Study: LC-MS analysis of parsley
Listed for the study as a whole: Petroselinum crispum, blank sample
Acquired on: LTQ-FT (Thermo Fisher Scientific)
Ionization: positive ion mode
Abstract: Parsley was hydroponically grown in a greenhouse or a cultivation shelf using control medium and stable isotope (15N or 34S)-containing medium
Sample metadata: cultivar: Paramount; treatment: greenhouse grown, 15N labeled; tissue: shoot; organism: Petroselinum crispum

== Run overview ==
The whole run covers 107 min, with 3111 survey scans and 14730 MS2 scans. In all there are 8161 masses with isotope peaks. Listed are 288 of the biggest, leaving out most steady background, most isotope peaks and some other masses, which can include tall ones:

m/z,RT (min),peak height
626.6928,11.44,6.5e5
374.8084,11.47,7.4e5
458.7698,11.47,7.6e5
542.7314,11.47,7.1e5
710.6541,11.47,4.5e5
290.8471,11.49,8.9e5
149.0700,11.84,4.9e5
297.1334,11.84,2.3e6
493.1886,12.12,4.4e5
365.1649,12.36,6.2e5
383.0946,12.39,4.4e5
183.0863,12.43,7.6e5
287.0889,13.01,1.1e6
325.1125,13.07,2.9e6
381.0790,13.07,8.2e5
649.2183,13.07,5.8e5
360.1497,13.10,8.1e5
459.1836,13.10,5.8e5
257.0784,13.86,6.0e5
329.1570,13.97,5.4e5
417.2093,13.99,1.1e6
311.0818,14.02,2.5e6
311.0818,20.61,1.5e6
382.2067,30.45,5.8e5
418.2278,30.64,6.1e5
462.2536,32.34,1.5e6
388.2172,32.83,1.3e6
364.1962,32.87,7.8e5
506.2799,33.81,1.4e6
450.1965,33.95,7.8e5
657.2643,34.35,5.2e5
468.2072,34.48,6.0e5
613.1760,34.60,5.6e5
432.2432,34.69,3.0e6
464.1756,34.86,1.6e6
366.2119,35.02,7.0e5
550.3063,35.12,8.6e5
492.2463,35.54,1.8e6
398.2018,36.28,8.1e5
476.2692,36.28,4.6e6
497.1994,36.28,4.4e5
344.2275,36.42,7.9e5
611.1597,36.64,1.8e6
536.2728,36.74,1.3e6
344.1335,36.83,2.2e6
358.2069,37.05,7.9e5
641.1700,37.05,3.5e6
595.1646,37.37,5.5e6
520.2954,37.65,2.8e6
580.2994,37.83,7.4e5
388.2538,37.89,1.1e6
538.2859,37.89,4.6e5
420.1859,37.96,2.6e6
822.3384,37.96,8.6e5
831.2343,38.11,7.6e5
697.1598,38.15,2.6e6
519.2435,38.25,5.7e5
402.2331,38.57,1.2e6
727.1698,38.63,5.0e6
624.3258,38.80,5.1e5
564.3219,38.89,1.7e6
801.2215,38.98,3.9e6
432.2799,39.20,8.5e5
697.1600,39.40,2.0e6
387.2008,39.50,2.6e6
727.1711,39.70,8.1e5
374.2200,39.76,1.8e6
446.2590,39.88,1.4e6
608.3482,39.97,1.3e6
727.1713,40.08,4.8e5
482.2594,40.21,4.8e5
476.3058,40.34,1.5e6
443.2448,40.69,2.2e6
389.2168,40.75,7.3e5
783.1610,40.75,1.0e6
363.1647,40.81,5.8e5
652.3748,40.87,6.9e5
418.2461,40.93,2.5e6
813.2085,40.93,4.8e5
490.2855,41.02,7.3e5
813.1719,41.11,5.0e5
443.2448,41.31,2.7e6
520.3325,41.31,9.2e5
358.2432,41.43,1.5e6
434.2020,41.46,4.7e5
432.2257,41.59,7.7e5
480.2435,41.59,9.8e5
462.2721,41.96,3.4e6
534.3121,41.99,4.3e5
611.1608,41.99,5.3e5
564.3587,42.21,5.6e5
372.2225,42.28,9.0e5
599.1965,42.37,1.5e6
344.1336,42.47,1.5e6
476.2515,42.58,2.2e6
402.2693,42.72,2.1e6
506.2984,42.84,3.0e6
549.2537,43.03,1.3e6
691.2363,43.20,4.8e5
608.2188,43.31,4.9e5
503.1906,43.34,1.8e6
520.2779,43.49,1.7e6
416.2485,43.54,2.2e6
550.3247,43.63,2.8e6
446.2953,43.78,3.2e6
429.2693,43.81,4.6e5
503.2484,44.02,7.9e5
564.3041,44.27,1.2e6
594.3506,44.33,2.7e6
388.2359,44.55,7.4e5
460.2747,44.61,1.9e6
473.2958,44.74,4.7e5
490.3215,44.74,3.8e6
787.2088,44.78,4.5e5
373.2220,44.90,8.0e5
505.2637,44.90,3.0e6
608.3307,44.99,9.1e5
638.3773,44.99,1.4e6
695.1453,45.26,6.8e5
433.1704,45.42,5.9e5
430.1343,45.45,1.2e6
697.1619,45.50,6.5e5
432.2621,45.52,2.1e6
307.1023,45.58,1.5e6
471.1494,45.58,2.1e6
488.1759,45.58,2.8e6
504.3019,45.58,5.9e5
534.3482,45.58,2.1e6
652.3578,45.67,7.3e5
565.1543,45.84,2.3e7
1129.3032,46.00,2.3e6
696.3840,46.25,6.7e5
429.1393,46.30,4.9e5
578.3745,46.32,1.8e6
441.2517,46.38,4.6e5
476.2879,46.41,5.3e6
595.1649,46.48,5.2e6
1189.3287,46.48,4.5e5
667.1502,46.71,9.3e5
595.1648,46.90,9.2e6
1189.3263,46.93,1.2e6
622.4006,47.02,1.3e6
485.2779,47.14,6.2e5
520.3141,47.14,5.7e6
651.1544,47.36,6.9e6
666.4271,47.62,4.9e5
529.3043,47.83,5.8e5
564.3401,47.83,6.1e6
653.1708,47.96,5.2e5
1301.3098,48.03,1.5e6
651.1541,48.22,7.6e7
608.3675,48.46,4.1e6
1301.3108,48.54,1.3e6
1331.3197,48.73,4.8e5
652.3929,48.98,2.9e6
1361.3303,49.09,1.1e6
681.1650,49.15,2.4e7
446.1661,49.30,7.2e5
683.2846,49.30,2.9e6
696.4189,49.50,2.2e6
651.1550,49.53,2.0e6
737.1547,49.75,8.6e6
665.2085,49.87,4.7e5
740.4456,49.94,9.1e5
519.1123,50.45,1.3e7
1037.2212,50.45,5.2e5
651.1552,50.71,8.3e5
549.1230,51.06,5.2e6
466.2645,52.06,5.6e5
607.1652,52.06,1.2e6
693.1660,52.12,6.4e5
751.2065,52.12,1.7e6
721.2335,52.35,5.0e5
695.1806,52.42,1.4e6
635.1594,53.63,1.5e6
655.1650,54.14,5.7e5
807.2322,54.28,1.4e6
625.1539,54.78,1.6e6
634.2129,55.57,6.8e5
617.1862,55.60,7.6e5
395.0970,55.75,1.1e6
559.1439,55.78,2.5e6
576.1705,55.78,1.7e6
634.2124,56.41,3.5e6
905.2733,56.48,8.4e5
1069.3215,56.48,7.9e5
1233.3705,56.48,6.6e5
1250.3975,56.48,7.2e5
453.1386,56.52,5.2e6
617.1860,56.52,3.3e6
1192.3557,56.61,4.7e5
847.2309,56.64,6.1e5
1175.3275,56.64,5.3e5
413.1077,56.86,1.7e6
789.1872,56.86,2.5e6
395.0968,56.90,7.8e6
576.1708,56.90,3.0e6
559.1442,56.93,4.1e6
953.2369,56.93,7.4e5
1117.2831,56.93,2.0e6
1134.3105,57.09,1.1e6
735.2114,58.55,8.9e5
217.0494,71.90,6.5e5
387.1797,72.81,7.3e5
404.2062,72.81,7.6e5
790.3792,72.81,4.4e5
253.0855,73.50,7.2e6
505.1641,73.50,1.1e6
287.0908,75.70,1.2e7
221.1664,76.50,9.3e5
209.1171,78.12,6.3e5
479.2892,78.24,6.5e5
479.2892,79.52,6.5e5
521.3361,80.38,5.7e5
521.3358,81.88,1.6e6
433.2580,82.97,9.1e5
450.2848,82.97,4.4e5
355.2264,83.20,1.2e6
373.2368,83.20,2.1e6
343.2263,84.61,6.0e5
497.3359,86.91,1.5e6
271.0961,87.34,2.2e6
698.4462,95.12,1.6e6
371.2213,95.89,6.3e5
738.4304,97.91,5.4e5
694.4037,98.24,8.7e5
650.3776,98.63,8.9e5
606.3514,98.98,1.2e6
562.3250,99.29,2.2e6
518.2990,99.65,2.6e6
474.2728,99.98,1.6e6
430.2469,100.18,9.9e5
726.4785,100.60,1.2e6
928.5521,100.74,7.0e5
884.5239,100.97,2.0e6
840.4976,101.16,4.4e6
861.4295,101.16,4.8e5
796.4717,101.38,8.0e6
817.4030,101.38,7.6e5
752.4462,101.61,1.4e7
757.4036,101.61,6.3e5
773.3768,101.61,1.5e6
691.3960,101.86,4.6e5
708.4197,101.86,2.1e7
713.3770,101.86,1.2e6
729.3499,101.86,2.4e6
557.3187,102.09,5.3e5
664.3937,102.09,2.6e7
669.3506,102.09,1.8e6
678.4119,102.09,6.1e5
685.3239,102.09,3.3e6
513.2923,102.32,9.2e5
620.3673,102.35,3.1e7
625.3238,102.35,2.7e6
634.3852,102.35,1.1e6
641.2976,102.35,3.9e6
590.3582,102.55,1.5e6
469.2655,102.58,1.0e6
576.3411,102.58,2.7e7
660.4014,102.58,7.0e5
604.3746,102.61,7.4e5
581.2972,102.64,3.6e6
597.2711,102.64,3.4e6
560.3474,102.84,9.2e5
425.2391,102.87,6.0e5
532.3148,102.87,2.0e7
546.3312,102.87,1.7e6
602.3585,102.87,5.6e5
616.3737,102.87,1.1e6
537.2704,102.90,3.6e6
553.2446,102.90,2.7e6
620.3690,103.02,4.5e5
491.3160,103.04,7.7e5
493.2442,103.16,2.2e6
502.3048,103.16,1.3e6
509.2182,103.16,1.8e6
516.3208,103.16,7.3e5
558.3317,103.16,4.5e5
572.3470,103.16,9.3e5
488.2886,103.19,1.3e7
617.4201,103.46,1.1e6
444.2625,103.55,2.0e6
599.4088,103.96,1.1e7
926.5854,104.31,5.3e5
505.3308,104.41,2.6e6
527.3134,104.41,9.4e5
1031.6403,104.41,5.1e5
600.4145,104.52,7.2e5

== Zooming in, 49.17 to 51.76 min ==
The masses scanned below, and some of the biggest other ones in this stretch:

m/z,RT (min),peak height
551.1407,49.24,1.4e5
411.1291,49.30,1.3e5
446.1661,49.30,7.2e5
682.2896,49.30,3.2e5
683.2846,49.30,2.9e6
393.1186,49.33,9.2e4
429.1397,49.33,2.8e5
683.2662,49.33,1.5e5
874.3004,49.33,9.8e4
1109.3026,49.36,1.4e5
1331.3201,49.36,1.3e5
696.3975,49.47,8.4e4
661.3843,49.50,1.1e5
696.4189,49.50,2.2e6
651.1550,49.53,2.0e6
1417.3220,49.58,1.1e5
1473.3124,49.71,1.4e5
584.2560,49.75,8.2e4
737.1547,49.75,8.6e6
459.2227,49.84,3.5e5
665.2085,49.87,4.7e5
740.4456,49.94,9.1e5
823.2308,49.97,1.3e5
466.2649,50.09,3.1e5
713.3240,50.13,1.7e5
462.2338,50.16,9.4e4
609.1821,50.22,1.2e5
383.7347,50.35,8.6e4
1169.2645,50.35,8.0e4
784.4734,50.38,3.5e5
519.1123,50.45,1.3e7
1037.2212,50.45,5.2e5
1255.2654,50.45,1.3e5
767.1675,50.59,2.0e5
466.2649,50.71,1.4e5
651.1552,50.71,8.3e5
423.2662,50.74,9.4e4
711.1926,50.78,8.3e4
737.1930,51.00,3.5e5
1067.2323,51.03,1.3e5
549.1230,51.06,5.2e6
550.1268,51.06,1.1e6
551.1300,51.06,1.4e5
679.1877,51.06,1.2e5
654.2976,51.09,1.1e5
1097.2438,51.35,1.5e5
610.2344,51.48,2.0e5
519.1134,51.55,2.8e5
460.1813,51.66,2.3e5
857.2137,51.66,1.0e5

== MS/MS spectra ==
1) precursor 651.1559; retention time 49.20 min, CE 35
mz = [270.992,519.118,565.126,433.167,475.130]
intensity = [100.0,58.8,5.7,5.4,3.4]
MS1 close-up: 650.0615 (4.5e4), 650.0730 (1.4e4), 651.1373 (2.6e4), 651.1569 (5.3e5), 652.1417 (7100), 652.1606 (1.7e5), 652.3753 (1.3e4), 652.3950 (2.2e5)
Formula candidates: C24H38NaO15P2+ 0.12. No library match.

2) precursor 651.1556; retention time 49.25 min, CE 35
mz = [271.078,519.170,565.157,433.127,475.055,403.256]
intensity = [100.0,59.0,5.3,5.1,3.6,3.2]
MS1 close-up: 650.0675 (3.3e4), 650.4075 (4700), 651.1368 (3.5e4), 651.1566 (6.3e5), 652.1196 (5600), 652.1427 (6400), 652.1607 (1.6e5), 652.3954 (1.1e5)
Formula candidates: C21H37N2O17P2+ 0.63. Top candidate: [M+H]+ of C21H36N2O17P2. Under C21H37N2O17P2+: peaks explained: 565.157 C18H35N2O14P2+, 271.078 C7H15N2O9+. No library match.

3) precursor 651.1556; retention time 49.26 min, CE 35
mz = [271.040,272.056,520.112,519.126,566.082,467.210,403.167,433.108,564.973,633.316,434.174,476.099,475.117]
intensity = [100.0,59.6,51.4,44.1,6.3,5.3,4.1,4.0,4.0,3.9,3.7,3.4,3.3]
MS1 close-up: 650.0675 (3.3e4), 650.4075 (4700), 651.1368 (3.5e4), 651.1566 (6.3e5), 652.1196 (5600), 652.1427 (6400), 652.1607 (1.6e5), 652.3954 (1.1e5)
Formula candidates: C21H37N2O17P2+ 0.26. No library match.

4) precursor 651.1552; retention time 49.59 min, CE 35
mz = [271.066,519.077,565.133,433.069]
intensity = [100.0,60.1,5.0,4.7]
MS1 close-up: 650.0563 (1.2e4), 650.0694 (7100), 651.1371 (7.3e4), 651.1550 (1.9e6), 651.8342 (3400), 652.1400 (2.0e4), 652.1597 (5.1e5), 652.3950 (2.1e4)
Tentative composition C29H31O17+. (p = 0.52).
Possible structures for C29H30O17 [M+H]+ (probability):
- Malonylapiin, O=C(O)CC(=O)OCC1OC(Oc2cc(O)c3c(=O)cc(-c4ccc(O)cc4)oc3c2)C(OC2OCC(O)(CO)C2O)C(O)C1O 0.10
- something else 0.90
Peak assignments:
- 519.077 = C23H19O14+
- 271.066 = C8H15O10+

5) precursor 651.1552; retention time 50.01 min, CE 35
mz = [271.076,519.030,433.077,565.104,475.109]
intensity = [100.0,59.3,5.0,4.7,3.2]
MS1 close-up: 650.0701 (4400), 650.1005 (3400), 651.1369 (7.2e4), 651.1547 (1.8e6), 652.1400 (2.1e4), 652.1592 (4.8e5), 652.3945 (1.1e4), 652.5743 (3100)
Ion formula C29H31O17+; adduct and structure open. A better scan would help confirm this. (p = 0.98).
Peak assignments:
- 433.077 = C20H17O11+
- 271.076 = C19H11O2+

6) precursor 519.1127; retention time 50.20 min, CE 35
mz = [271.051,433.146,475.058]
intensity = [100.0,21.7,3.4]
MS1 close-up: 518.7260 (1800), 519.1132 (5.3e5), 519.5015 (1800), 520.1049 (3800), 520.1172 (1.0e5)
Tentative composition C24H23O13+. A better scan would help confirm this. Some main peaks are unassigned, so the spectrum may be mixed.

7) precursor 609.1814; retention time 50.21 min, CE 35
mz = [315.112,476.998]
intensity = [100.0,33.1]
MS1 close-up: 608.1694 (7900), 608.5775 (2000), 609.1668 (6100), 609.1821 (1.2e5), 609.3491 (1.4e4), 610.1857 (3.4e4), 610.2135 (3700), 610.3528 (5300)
Ion formula C28H33O15+; adduct and structure open. A better scan would help confirm this. Some main peaks are unassigned, so the spectrum may be mixed.

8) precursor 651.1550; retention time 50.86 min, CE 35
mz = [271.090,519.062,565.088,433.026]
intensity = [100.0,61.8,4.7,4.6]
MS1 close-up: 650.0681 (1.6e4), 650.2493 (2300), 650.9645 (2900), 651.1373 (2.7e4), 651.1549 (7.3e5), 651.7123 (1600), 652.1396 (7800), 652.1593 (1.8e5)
Ion formula C29H31O17+; adduct and structure open. A better scan would help confirm this. Some main peaks are unassigned, so the spectrum may be mixed.

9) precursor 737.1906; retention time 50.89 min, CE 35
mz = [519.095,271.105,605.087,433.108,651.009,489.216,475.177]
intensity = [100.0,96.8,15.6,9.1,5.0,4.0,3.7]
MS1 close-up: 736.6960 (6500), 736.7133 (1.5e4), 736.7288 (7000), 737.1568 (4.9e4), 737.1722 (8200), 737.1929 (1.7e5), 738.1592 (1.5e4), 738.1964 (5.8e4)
Formula candidates: C38H33N4O10S+ 0.11. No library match.

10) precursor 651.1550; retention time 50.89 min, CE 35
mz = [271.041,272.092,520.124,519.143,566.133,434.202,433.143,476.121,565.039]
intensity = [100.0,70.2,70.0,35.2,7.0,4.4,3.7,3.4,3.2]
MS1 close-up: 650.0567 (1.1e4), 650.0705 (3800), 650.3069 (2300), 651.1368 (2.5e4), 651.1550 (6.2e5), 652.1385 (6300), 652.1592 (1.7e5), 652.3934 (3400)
Ion formula C29H31O17+; adduct and structure open. A better scan would help confirm this.

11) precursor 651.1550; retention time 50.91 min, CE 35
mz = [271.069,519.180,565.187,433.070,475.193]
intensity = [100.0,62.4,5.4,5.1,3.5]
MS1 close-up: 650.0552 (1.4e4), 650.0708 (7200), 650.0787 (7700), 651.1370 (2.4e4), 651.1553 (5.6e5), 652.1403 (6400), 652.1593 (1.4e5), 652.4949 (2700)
Ion formula C29H31O17+; adduct and structure open. A better scan would help confirm this. Some main peaks are unassigned, so the spectrum may be mixed.

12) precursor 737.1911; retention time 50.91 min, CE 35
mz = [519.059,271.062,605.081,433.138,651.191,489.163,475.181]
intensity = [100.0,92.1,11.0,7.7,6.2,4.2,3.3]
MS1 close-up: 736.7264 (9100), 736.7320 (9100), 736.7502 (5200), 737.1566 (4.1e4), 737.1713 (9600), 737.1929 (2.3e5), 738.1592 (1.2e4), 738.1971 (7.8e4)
Formula candidates: C27H38N4O18P+ 0.11. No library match.

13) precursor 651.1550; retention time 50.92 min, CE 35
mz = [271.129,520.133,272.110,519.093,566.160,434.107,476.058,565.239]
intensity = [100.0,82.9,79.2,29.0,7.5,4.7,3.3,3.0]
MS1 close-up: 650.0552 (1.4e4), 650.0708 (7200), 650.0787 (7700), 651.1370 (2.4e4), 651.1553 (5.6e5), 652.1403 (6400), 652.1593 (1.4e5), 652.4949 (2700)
Ion formula C29H31O17+; adduct and structure open. A better scan would help confirm this.

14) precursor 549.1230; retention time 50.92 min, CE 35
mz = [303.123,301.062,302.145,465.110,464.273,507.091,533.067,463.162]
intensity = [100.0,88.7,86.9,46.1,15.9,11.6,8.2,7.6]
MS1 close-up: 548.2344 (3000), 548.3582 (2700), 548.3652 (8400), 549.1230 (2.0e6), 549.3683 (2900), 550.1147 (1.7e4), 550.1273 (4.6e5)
Tentative composition C25H25O14+. A better scan would help confirm this. Some main peaks are unassigned, so the spectrum may be mixed.

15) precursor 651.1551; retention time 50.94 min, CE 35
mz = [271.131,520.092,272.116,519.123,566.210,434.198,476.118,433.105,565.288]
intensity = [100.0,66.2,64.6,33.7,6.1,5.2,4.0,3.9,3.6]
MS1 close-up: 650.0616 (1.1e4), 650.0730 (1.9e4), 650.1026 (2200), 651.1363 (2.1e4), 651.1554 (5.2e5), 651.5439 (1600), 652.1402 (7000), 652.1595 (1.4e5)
Ion formula C29H31O17+; adduct and structure open. A better scan would help confirm this. Some main peaks are unassigned, so the spectrum may be mixed.

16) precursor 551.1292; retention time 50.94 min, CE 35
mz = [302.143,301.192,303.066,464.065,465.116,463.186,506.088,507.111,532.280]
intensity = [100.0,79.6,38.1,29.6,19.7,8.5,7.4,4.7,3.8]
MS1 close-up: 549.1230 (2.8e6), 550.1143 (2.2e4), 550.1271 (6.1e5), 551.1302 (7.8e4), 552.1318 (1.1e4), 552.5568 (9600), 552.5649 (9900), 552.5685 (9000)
Formula candidates: C24H29ClNaO11+ 0.09. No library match.

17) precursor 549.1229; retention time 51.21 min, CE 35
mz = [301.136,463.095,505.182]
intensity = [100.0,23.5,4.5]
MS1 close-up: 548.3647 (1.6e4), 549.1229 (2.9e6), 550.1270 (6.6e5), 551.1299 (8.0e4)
Tentative composition C25H25O14+. A better scan would help confirm this. Some main peaks are unassigned, so the spectrum may be mixed.

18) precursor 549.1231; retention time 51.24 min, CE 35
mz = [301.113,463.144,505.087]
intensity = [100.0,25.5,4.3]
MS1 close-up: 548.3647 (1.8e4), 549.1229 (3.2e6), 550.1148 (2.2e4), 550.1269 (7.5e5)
Tentative composition C25H25O14+. A better scan would help confirm this.

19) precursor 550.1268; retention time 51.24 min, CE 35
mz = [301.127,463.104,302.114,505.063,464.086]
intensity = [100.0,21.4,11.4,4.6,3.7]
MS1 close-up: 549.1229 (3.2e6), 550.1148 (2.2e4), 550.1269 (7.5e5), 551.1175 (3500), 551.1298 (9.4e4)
Tentative composition C25H25O14+. The selected precursor is its M+1 isotope peak.

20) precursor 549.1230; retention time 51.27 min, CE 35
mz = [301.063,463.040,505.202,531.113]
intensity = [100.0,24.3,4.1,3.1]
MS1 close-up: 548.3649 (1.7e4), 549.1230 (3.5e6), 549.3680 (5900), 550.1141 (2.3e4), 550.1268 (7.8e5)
Tentative composition C25H25O14+. A better scan would help confirm this.

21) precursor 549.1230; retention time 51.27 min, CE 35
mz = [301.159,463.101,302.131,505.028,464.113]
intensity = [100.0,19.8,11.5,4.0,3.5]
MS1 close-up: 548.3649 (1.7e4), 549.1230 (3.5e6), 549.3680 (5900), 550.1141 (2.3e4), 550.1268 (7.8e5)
Tentative composition C25H25O14+. A better scan would help confirm this. (p = 0.84).
Peak assignments:
- 302.131 = C21H18O2+•

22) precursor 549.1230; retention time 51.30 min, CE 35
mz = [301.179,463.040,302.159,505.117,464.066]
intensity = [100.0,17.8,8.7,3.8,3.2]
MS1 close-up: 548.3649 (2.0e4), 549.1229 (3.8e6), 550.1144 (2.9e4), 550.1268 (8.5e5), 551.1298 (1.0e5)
Tentative composition C25H25O14+. A better scan would help confirm this.

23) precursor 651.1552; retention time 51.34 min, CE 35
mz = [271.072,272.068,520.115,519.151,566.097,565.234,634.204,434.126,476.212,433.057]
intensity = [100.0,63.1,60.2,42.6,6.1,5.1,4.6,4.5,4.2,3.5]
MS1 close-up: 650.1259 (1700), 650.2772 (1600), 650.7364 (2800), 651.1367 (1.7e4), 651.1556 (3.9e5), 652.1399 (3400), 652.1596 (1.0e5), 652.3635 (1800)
Formula candidates: C21H37N2O17P2+ 0.11. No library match.

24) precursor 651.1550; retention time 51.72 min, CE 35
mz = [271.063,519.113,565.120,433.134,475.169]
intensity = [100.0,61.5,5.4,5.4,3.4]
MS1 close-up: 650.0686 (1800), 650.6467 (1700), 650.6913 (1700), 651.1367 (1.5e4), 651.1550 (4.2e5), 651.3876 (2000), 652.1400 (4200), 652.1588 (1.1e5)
Losses from the precursor: C5H8O4 to 519.113. Formula candidates: C21H37N2O17P2+ 0.20. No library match.

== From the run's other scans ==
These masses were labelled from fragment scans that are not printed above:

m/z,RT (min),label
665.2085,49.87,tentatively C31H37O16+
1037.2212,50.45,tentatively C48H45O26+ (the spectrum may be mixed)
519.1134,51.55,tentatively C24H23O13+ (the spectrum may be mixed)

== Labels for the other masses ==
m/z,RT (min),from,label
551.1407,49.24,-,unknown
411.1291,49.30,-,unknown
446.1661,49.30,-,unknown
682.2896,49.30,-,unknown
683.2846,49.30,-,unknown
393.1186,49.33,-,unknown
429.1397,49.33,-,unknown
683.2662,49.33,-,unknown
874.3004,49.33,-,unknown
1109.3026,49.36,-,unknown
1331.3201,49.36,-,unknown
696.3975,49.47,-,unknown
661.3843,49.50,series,"probably an ethoxylated polymer, in a series with steps of C2H4O"
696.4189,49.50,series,"probably an ethoxylated polymer, in a series with steps of C2H4O"
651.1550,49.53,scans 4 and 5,tentatively C29H31O17+
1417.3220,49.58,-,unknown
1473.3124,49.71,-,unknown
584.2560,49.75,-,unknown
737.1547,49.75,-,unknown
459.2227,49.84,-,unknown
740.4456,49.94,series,"probably an ethoxylated polymer, in a series with steps of C2H4O"
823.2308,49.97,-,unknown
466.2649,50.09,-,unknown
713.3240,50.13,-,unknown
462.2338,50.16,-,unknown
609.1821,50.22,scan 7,probably C28H33O15+ (the spectrum may be mixed)
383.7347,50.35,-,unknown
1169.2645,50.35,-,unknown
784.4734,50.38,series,"probably an ethoxylated polymer, in a series with steps of C2H4O"
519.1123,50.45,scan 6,tentatively C24H23O13+ (the spectrum may be mixed)
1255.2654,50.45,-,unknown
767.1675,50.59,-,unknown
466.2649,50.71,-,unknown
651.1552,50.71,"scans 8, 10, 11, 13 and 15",probably C29H31O17+ (the spectrum may be mixed)
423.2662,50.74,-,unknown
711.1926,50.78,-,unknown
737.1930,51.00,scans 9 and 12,unknown
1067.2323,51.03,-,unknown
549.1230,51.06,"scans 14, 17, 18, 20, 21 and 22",tentatively C25H25O14+ (the spectrum may be mixed)
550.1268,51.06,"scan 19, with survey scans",probably an isotope peak of 549.1230
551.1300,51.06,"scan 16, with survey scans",probably an isotope peak of 549.1230
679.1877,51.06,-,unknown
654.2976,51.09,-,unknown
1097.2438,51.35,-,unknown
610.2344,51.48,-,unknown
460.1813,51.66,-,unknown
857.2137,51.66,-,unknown